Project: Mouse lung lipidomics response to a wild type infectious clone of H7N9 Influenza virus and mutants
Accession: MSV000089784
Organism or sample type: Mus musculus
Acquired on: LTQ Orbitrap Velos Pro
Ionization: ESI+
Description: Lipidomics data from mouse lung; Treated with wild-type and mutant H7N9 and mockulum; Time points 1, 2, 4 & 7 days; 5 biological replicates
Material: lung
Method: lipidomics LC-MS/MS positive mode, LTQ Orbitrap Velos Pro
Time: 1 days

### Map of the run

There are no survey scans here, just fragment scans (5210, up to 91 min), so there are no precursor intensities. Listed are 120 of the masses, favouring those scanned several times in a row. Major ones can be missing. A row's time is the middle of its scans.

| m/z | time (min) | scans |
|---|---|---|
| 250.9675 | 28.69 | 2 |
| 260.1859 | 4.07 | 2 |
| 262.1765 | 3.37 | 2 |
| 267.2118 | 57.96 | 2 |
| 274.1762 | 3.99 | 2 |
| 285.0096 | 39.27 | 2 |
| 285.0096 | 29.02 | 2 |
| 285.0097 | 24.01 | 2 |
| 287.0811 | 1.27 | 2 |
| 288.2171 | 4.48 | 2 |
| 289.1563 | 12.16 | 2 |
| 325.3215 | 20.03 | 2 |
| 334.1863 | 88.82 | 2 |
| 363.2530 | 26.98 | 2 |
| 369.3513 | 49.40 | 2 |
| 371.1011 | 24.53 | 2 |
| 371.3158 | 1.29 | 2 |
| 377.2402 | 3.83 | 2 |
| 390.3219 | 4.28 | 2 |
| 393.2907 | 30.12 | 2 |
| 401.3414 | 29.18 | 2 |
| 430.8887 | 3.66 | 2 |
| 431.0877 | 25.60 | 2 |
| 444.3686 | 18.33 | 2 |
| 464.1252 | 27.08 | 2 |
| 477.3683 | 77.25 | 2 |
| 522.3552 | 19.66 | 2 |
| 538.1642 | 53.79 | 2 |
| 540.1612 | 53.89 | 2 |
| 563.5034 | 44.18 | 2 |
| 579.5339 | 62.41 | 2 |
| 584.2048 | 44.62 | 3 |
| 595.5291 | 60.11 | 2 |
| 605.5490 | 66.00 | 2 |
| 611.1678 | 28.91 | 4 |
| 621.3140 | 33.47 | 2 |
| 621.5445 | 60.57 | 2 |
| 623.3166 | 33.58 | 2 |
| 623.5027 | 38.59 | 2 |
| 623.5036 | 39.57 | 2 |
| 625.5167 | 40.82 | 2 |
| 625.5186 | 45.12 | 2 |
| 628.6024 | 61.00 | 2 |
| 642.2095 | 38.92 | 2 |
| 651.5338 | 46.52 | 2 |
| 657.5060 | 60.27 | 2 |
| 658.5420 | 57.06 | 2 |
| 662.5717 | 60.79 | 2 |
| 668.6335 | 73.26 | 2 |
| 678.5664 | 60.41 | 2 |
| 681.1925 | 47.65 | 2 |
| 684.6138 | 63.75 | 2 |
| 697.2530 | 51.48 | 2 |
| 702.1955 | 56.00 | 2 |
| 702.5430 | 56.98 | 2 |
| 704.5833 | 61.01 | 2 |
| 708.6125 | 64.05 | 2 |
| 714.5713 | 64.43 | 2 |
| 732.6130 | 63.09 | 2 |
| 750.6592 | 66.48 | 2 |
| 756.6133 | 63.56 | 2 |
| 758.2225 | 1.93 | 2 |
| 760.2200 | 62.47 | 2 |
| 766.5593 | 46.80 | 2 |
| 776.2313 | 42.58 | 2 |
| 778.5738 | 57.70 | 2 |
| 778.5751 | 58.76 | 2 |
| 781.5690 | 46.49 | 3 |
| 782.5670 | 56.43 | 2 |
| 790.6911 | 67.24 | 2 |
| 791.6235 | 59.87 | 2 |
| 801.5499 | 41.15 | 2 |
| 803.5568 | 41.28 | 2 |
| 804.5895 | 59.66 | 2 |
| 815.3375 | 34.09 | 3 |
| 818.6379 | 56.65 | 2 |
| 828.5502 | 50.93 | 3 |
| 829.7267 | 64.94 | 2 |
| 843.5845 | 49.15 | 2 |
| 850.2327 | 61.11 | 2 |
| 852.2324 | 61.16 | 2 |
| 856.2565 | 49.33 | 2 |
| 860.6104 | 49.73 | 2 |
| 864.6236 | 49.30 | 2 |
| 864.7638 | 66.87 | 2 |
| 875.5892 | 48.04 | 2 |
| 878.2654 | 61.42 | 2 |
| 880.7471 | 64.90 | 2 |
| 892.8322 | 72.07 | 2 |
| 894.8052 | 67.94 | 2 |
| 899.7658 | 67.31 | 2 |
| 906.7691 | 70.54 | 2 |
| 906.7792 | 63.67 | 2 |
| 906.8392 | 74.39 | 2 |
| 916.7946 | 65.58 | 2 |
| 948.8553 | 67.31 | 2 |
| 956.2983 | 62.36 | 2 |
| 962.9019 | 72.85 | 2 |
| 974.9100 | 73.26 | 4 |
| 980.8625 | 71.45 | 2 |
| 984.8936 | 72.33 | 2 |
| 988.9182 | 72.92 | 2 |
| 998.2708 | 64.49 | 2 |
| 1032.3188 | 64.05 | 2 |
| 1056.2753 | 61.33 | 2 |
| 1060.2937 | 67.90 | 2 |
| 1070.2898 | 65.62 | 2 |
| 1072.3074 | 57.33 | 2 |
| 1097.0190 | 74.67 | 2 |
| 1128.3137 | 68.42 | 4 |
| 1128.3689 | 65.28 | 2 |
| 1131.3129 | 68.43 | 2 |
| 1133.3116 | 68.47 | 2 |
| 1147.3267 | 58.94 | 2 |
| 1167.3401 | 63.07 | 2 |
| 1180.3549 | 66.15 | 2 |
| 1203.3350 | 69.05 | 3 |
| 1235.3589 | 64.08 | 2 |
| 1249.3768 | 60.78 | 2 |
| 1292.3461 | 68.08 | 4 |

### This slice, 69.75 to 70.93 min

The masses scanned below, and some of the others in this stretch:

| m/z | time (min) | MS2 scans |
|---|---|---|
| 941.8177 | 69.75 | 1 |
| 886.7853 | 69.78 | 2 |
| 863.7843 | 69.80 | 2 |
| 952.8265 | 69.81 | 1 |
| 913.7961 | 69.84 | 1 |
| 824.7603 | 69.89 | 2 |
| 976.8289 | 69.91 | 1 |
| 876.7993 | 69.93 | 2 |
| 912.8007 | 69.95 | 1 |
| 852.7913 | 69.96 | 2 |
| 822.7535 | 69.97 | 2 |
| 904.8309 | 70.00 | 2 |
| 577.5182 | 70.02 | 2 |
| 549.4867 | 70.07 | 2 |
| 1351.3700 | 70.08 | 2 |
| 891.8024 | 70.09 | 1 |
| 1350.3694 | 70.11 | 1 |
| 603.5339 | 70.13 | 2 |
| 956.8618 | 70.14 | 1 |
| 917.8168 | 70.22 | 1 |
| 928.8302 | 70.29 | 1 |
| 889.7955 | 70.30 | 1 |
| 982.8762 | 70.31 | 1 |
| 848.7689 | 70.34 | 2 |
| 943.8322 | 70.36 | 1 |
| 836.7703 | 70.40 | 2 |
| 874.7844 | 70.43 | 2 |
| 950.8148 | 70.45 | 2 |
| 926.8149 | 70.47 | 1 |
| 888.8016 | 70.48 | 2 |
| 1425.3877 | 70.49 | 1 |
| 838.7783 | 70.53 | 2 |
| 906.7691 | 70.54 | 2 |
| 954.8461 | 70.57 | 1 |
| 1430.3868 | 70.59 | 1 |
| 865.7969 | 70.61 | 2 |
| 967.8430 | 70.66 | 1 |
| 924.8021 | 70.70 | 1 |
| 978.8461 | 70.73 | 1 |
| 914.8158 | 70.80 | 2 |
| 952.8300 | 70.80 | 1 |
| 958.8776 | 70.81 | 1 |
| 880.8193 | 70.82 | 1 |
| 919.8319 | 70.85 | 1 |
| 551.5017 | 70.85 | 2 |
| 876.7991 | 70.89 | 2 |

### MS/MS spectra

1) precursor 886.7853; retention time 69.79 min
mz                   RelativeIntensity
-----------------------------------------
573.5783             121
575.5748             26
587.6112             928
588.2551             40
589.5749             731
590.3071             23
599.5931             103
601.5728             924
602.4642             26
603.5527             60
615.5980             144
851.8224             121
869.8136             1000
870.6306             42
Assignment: Ion formula C56H104NO6+; adduct and structure open. A better scan would help confirm this.

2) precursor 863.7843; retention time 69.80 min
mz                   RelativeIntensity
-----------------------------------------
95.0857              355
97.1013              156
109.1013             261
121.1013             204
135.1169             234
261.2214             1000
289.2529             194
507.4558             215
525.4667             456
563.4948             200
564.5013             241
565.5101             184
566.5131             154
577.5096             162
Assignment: By mass alone: 135.1169 C10H15+, 121.1013 C9H13+, 109.1013 C8H13+, 97.1013 C7H13+, 95.0857 C7H11+. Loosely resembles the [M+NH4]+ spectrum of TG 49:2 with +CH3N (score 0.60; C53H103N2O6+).

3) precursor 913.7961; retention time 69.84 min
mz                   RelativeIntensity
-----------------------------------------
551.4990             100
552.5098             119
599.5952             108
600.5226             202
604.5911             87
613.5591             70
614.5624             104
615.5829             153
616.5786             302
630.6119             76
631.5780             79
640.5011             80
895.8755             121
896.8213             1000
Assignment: Ion formula probably C57H105N2O6+. Another ion of the same compound would help confirm this.

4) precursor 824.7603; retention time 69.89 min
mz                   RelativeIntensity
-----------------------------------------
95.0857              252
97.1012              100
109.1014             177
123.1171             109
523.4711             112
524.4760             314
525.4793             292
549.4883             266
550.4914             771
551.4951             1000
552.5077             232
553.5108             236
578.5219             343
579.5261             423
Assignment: By mass alone: 123.1171 C9H15+, 109.1014 C8H13+, 97.1012 C7H13+, 95.0857 C7H11+.

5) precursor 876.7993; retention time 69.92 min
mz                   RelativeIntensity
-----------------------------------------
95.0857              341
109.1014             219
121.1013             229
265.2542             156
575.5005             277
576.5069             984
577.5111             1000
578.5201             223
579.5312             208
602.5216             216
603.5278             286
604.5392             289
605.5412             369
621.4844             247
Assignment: Ion formula C55H106NO6+; adduct and structure open.

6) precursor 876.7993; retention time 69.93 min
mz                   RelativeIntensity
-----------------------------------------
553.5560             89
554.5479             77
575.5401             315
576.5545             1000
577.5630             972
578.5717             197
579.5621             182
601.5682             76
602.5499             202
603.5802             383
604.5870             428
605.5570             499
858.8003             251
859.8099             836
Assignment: Ion formula probably C55H106NO6+.

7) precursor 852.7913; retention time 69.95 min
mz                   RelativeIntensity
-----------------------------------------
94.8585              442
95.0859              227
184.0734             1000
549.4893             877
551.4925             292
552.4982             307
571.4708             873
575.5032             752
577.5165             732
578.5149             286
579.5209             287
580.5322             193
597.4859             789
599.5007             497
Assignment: By mass alone: 95.0859 C7H11+.

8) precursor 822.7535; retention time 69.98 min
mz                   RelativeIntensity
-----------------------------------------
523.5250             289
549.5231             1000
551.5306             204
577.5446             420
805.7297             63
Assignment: Ion formula probably C51H100NO6+. A better scan would help confirm this.
Fragment ions:
  549.5231: C36H69O3+
  805.7297: C51H97O6+ (loss of NH3)

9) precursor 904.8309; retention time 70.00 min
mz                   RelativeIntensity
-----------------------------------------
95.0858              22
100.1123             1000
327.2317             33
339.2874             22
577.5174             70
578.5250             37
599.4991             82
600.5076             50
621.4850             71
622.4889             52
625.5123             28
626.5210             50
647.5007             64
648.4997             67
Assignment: Ion formula probably C57H110NO6+. A better scan would help confirm this.
Fragment ions:
  577.5174: C37H69O4+

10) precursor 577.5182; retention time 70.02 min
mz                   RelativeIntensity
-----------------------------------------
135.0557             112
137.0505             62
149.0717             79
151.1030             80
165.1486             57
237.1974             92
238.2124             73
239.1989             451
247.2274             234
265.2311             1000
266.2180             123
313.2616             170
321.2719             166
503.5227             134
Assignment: Ion formula C37H69O4+; adduct and structure open. A better scan would help confirm this.

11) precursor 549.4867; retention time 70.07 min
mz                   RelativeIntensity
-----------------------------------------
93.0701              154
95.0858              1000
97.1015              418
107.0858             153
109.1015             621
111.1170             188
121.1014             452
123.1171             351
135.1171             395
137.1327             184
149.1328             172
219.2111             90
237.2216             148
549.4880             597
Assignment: Ion formula C35H65O4+; adduct and structure open. Class: Glycerolipids.
Fragment ions:
  93.0701: C7H9+
  95.0858: C7H11+
  97.1015: C7H13+
  107.0858: C8H11+
  109.1015: C8H13+
  111.1170: C8H15+
  121.1014: C9H13+
  123.1171: C9H15+
  135.1171: C10H15+
  137.1327: C10H17+
  149.1328: C11H17+
  219.2111: C16H27+
  237.2216: C16H29O+
  549.4880: C35H65O4+ precursor

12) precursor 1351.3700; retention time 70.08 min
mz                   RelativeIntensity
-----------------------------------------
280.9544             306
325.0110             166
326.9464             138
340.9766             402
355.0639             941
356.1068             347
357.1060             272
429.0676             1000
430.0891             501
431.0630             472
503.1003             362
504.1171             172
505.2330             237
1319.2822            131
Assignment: Likely siloxane background ion. A better scan would help confirm this.

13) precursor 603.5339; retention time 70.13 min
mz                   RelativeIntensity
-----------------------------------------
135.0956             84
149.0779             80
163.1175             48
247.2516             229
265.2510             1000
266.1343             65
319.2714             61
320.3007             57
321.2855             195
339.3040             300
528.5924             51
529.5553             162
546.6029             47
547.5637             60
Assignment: Ion formula probably C39H71O4+.

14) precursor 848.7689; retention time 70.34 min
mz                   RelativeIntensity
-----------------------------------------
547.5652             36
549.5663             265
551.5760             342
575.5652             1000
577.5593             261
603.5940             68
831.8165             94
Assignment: Ion formula probably C53H102NO6+.
Fragment ions:
  551.5760: C37H75O2+

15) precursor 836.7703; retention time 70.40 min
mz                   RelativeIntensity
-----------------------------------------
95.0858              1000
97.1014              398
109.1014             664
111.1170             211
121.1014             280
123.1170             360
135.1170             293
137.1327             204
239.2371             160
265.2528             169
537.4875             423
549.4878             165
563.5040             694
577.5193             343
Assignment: Lipid: TG 49:1 (C52H98O6, [M+NH4]+). Sum composition; the individual chains are not resolved.
Fragment ions:
  95.0858: C7H11+
  97.1014: C7H13+
  109.1014: C8H13+
  111.1170: C8H15+
  121.1014: C9H13+
  123.1170: C9H15+
  135.1170: C10H15+
  137.1327: C10H17+
  239.2371: C16H31O+
  265.2528: C18H33O+
  537.4875: C34H65O4+
  549.4878: C35H65O4+
  563.5040: C36H67O4+
  577.5193: C37H69O4+

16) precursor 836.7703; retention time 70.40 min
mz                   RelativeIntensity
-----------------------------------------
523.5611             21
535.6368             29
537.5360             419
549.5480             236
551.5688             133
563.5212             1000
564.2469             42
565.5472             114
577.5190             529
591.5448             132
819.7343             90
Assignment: Ion formula C52H102NO6+; adduct and structure open.

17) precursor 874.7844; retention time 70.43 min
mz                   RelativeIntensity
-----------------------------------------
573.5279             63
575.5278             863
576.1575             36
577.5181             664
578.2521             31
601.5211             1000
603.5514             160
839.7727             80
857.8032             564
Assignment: Ion formula probably C55H104NO6+.
Fragment ions:
  577.5181: C37H69O4+
  601.5211: C39H69O4+

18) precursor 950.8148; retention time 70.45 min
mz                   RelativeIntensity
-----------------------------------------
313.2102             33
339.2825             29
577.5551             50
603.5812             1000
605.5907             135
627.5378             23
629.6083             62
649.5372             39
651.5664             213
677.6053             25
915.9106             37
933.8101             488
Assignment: Ion formula probably C61H108NO6+.

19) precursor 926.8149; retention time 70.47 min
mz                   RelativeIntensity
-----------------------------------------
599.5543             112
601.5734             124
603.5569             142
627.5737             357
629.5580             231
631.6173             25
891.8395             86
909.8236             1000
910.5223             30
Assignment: Ion formula probably C59H108NO6+. Much of the strong signal is not assigned to this ion.

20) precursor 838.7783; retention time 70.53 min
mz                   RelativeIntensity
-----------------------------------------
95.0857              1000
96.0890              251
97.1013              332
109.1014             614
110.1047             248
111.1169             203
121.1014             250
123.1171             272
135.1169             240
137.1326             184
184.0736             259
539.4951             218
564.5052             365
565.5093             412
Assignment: Ion formula probably C52H102NO6+. What was isolated is the M+2 isotope of that ion.

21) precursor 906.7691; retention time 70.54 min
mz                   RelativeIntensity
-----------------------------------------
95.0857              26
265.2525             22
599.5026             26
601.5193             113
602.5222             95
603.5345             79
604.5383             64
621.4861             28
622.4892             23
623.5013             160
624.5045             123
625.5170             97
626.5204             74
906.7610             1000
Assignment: By mass alone: 95.0857 C7H11+.

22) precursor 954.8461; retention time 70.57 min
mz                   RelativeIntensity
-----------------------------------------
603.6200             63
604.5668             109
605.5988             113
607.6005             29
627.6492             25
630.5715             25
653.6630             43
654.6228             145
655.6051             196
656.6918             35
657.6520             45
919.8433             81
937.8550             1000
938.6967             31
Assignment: Ion formula probably C61H112NO6+.

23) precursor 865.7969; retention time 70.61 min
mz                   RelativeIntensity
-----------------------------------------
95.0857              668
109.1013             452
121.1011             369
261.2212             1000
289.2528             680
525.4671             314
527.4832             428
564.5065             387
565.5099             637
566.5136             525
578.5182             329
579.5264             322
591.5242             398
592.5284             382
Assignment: By mass alone: 121.1011 C9H13+, 109.1013 C8H13+, 95.0857 C7H11+. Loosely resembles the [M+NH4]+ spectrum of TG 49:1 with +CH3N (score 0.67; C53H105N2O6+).

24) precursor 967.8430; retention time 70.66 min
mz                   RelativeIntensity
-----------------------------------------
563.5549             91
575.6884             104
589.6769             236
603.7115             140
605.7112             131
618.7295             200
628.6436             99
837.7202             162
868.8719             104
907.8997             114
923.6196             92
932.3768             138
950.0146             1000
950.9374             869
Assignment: Ion formula probably C61H111N2O6+. Another ion of the same compound would help confirm this.

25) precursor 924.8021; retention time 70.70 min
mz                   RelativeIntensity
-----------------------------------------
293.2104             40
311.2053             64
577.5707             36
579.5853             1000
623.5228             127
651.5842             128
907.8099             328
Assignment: Ion formula probably C59H106NO6+.
Fragment ions:
  579.5853: C42H75+
  623.5228: C38H71O6+

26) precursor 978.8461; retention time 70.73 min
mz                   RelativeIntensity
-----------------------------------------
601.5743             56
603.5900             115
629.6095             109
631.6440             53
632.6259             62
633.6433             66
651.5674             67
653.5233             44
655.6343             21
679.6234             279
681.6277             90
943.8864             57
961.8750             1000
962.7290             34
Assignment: Ion formula probably C63H112NO6+. Much of the strong signal is not assigned to this ion.

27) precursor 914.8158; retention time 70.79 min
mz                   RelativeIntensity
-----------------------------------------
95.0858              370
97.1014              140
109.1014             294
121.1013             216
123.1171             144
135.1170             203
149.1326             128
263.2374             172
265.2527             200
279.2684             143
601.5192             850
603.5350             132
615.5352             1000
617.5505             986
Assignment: [M+NH4]+ of TG 55:4, C58H104O6 (rule-based lipid annotation).
Fragment ions:
  95.0858: C7H11+
  97.1014: C7H13+
  109.1014: C8H13+
  121.1013: C9H13+
  123.1171: C9H15+
  135.1170: C10H15+
  149.1326: C11H17+
  263.2374: C18H31O+
  265.2527: C18H33O+
  279.2684: C19H35O+
  601.5192: C39H69O4+
  603.5350: C39H71O4+
  615.5352: C40H71O4+
  617.5505: C40H73O4+

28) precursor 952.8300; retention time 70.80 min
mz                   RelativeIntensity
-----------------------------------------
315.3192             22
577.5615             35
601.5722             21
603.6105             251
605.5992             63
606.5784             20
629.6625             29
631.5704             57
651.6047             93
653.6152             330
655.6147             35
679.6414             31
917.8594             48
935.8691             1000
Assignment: Ion formula C61H110NO6+; adduct and structure open. A better scan would help confirm this. Much of the strong signal is not assigned to this ion.

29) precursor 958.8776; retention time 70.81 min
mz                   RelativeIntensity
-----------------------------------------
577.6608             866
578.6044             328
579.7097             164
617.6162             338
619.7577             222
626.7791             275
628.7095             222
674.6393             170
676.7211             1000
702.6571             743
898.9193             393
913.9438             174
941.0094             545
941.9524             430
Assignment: Ion formula probably C61H116NO6+.

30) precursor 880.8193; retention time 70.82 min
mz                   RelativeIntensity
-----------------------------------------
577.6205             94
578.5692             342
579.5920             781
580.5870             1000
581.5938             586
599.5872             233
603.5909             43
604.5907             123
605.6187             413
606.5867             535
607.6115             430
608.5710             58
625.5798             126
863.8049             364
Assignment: Ion formula probably C55H108NO6+. What was isolated is the M+2 isotope of that ion.

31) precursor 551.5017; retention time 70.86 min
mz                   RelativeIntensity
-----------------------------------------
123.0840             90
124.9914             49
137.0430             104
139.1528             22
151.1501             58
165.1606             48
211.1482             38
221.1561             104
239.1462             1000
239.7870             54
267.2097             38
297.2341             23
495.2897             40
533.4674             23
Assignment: Ion formula C35H67O4+; adduct and structure open. A better scan would help confirm this.

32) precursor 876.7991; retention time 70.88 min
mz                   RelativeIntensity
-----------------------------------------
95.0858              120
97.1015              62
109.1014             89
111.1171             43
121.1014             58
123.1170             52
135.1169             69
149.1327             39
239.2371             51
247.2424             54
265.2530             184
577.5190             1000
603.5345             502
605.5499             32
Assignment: [M+NH4]+ of TG 52:2, C55H102O6 (rule-based lipid annotation). Sum composition; the individual chains are not resolved.
Fragment ions:
  95.0858: C7H11+
  97.1015: C7H13+
  109.1014: C8H13+
  111.1171: C8H15+
  121.1014: C9H13+
  123.1170: C9H15+
  135.1169: C10H15+
  239.2371: C16H31O+
  247.2424: C18H31+
  265.2530: C18H33O+
  577.5190: C37H69O4+
  603.5345: C39H71O4+

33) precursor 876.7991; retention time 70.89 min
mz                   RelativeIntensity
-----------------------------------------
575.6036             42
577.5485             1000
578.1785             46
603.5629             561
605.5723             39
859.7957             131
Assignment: Ion formula C55H106NO6+; adduct and structure open. A better scan would help confirm this.

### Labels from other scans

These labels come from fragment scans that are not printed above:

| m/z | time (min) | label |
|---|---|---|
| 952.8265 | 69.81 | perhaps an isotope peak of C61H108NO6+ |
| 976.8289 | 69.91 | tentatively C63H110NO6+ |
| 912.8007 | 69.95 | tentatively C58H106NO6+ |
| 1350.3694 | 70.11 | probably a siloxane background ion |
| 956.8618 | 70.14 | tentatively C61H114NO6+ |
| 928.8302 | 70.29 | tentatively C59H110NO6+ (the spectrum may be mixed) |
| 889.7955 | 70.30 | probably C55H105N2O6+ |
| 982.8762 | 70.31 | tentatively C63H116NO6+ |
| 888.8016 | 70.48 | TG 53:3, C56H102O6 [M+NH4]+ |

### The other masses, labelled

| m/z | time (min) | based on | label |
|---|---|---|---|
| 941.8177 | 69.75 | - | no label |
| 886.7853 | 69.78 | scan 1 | probably C56H104NO6+ |
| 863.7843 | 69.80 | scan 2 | no label |
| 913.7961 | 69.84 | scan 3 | tentatively C57H105N2O6+ |
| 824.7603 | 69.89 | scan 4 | no label |
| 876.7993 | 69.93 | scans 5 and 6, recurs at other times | probably C55H106NO6+ (perhaps background, or a peak's tail) |
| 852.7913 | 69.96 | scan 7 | no label |
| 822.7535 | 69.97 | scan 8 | tentatively C51H100NO6+ |
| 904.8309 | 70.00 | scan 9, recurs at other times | tentatively C57H110NO6+ (perhaps background, or a peak's tail) |
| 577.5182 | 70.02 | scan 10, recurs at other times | probably C37H69O4+ (perhaps background, or a peak's tail) |
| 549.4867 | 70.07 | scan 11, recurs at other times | C35H65O4+ (perhaps background, or a peak's tail) |
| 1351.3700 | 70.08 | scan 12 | probably a siloxane background ion |
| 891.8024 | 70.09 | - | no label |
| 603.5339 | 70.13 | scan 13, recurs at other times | tentatively C39H71O4+ (perhaps background, or a peak's tail) |
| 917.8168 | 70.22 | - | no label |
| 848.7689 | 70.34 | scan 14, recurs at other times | tentatively C53H102NO6+ (perhaps background, or a peak's tail) |
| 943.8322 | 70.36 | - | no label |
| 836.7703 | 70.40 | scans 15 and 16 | TG 49:1, C52H98O6 [M+NH4]+ |
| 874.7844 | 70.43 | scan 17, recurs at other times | tentatively C55H104NO6+ (perhaps background, or a peak's tail) |
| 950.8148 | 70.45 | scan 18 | tentatively C61H108NO6+ |
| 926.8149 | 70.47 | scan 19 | tentatively C59H108NO6+ (the spectrum may be mixed) |
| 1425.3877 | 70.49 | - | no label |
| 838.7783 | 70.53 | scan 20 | perhaps an isotope peak of C52H102NO6+ |
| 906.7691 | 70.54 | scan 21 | no label |
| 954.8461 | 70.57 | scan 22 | tentatively C61H112NO6+ |
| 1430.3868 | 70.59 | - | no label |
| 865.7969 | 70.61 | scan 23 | no label |
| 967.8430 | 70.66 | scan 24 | tentatively C61H111N2O6+ |
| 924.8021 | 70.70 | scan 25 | tentatively C59H106NO6+ |
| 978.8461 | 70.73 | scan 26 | tentatively C63H112NO6+ (the spectrum may be mixed) |
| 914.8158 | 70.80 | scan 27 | TG 55:4, C58H104O6 [M+NH4]+ |
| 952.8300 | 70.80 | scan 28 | probably C61H110NO6+ (the spectrum may be mixed) |
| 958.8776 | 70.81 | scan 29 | tentatively C61H116NO6+ |
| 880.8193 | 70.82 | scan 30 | perhaps an isotope peak of C55H108NO6+ |
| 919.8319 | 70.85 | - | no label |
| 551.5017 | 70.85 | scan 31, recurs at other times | probably C35H67O4+ (perhaps background, or a peak's tail) |
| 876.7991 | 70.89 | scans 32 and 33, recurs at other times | TG 52:2, C55H102O6 [M+NH4]+ (perhaps background, or a peak's tail) |